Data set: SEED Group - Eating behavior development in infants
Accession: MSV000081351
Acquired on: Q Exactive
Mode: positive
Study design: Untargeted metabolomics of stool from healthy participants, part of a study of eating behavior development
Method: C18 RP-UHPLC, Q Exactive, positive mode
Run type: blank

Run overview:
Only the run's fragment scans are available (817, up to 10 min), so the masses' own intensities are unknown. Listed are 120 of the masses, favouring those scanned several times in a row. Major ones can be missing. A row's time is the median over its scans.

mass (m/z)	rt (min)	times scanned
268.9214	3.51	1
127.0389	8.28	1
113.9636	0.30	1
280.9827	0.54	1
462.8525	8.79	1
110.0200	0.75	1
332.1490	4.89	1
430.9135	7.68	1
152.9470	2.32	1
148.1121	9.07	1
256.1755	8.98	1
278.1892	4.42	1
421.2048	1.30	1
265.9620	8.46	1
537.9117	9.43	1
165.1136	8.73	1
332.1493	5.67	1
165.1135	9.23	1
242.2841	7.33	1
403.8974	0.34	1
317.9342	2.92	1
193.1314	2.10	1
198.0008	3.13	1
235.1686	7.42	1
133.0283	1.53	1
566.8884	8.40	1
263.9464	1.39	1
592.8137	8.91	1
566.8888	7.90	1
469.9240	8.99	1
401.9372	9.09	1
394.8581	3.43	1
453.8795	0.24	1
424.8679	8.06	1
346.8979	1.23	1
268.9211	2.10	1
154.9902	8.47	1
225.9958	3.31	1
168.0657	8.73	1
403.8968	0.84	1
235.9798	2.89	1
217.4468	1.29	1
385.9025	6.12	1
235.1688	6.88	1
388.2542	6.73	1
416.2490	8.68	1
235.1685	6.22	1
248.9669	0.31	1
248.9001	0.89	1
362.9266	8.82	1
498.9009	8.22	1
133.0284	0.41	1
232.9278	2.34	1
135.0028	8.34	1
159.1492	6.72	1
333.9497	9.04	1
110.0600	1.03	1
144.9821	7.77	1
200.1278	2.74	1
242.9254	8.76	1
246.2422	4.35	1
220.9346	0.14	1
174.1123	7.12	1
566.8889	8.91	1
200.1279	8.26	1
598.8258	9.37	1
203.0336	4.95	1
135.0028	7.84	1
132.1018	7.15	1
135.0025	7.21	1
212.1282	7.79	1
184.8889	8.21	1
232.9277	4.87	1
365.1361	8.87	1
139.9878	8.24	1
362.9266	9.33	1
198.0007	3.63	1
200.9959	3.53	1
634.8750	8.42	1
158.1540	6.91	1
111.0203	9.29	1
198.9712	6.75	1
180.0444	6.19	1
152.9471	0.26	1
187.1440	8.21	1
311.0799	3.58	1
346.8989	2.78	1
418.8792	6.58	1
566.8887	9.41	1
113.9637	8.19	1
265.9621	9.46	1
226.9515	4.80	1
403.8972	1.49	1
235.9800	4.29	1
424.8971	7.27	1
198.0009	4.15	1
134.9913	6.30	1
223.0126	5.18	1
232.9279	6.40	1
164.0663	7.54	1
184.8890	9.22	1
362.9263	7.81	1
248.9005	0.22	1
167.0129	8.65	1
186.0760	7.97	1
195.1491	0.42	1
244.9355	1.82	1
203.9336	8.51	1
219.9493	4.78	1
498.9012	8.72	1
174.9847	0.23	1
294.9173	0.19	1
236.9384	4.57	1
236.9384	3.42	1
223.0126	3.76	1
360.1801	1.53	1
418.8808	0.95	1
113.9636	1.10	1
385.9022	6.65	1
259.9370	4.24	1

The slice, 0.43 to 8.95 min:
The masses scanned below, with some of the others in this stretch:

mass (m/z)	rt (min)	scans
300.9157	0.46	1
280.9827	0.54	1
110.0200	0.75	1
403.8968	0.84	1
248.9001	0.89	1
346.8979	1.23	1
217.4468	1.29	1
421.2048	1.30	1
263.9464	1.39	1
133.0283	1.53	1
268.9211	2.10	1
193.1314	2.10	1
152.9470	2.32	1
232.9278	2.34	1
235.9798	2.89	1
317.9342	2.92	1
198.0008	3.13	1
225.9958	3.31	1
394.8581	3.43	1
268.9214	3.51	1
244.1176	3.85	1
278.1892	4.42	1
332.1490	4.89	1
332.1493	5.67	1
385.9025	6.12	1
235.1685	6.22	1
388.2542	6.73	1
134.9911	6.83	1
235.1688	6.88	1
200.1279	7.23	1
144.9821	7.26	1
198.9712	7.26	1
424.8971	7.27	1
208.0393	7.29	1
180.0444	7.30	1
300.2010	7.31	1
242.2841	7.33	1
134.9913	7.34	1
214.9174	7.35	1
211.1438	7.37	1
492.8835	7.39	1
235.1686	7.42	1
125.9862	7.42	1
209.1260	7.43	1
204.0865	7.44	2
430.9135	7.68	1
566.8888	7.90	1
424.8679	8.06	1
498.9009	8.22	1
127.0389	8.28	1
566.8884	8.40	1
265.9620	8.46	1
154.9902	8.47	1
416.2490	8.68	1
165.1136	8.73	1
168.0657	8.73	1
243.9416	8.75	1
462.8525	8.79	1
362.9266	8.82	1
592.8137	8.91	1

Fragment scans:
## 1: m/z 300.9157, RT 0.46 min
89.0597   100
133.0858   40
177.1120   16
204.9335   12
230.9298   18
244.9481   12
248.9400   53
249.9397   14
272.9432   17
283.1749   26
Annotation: Reads as inorganic or metal-containing ion.

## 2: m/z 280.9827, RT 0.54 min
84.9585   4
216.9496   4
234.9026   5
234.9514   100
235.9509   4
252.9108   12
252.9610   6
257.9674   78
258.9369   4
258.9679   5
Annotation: Reads as inorganic or metal-containing ion.

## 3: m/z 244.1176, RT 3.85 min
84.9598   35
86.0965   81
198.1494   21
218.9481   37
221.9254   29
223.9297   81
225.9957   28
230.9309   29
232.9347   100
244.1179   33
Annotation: Best ion formula, uncertain: C11H18NO5+. Another ion of the same compound would help confirm this. Some main peaks are unassigned, so the spectrum may be mixed.

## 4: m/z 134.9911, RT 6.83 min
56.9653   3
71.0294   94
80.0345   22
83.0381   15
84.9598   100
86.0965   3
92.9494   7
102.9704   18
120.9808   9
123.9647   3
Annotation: Reads as inorganic or metal-containing ion. A better scan would help confirm this.

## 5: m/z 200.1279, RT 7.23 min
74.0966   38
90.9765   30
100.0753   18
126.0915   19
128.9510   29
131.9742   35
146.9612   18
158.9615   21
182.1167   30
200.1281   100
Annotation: Ion formula C10H18NO3+; adduct and structure open.

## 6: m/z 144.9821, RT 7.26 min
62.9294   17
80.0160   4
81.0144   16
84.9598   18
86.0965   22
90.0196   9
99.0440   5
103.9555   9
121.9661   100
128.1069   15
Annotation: Reads as inorganic or metal-containing ion. A better scan would help confirm this.

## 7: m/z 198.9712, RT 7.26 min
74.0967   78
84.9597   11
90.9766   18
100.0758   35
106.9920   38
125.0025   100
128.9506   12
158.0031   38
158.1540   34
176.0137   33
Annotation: No annotation.

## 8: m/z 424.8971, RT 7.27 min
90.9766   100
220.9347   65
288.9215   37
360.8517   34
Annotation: Reads as inorganic or metal-containing ion. A better scan would help confirm this.

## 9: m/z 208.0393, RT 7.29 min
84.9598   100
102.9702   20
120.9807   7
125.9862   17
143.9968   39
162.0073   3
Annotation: Likely calcium adduct ion: CaC7H10N3O2+.

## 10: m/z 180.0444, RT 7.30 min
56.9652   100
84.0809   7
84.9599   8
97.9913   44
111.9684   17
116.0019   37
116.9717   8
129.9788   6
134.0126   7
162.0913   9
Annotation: Likely calcium adduct ion: CaC6H10N3O+.

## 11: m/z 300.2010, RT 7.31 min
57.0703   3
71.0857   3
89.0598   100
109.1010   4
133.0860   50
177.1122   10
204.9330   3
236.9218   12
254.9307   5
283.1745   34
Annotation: Likely Hexaethylene glycol, OCCOCCOCCOCCOCCOCCO (C12H26O7, [M+NH4]+).
Chance of each structure for C12H26O7 [M+NH4]+:
- Hexaethylene glycol, OCCOCCOCCOCCOCCOCCO 0.78
- not listed 0.22
Annotated peaks:
- 283.1745 C12H27O7+ (loss of NH3)
- 133.0860 C6H13O3+ (piece *CCOCCOCCO)
- 89.0598 C4H9O2+ (piece *CCOCCO)

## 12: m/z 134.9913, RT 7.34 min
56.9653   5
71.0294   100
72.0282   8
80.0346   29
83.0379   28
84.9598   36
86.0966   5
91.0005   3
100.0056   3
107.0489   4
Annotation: Reads as inorganic or metal-containing ion. A better scan would help confirm this.

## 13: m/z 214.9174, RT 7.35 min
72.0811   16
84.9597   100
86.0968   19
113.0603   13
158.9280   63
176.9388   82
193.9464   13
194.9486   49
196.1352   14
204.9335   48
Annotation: Reads as inorganic or metal-containing ion.

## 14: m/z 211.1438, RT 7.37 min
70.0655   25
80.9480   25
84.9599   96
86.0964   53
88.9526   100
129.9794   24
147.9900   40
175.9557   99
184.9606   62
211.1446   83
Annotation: Best ion formula, uncertain: C11H19N2O2+. A better scan would help confirm this. Some main peaks are unassigned, so the spectrum may be mixed.

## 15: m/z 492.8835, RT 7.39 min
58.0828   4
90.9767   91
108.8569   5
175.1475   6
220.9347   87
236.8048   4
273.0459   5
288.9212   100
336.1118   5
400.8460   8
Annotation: Reads as inorganic or metal-containing ion.

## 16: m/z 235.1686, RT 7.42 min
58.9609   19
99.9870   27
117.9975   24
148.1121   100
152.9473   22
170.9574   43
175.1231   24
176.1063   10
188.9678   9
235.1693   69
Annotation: Best ion formula, uncertain: C15H23O2+. The call may need more than this one scan. Some main peaks are unassigned, so the spectrum may be mixed.

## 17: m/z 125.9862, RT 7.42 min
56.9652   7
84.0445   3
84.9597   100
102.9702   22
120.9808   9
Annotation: Likely calcium adduct ion: CaC3H4NO2+.

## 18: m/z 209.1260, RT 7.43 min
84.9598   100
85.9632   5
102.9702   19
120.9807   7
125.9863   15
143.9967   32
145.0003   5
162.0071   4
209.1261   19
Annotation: Ion formula C9H18N2NaO2+; adduct and structure open. Another ion of the same compound would help confirm this. Some main peaks are unassigned, so the spectrum may be mixed.

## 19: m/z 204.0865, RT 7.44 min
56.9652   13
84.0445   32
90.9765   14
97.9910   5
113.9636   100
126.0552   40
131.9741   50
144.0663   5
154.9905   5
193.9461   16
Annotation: Ion formula C8H14NO5+; adduct and structure open. A better scan would help confirm this. Some main peaks are unassigned, so the spectrum may be mixed.

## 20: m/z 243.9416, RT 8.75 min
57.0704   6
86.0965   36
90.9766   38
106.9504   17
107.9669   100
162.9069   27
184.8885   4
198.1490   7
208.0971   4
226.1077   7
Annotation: Reads as inorganic or metal-containing ion.

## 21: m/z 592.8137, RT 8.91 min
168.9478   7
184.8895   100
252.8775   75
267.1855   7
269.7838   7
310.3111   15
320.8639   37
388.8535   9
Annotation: Reads as inorganic or metal-containing ion.

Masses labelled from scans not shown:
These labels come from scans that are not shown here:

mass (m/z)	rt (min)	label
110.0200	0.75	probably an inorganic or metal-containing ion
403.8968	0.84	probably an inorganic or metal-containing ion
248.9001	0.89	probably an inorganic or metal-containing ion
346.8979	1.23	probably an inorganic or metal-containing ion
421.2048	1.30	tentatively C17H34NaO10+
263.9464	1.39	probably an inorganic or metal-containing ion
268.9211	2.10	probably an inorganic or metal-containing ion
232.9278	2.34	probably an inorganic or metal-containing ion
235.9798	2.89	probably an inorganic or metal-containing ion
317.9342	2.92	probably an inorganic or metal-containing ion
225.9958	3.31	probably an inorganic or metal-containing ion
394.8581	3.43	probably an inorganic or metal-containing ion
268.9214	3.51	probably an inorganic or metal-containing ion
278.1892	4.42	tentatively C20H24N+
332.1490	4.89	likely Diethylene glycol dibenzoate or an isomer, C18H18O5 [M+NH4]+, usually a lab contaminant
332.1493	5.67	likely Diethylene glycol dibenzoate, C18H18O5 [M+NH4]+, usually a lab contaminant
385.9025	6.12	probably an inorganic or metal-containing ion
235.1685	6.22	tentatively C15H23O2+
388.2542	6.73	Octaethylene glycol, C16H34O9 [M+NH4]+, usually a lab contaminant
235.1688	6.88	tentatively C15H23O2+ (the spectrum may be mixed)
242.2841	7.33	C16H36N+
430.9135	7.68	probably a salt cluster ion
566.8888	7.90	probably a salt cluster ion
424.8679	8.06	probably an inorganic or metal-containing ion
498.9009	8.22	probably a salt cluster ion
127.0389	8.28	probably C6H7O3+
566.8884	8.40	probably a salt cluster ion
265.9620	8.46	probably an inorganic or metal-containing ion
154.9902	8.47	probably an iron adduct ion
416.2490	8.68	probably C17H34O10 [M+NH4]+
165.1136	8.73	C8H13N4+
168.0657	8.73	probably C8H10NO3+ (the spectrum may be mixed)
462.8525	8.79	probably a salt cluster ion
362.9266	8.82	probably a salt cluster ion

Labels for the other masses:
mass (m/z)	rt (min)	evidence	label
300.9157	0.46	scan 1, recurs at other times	probably an inorganic or metal-containing ion (perhaps background, or a peak's tail)
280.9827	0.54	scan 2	probably an inorganic or metal-containing ion
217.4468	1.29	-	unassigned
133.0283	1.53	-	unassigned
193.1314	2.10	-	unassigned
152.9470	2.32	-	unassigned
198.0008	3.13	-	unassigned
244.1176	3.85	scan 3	tentatively C11H18NO5+ (the spectrum may be mixed)
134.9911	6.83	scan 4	probably an inorganic or metal-containing ion
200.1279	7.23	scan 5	probably C10H18NO3+
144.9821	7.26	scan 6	probably an inorganic or metal-containing ion
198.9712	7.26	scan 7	unassigned
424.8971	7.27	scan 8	probably an inorganic or metal-containing ion
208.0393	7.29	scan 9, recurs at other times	probably a calcium adduct ion (perhaps background, or a peak's tail)
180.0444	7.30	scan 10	probably a calcium adduct ion
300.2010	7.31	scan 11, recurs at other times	likely Hexaethylene glycol, C12H26O7 [M+NH4]+, usually a lab contaminant (perhaps background, or a peak's tail)
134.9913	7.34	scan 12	probably an inorganic or metal-containing ion
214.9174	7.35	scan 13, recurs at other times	probably an inorganic or metal-containing ion (perhaps background, or a peak's tail)
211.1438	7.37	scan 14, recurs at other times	tentatively C11H19N2O2+ (the spectrum may be mixed) (perhaps background, or a peak's tail)
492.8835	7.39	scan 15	probably an inorganic or metal-containing ion
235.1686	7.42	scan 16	tentatively C15H23O2+ (the spectrum may be mixed)
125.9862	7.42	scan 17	probably a calcium adduct ion
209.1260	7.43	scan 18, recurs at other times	probably C9H18N2NaO2+ (the spectrum may be mixed) (perhaps background, or a peak's tail)
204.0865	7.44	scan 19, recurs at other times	probably C8H14NO5+ (the spectrum may be mixed) (perhaps background, or a peak's tail)
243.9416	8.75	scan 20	probably an inorganic or metal-containing ion
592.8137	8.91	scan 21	probably an inorganic or metal-containing ion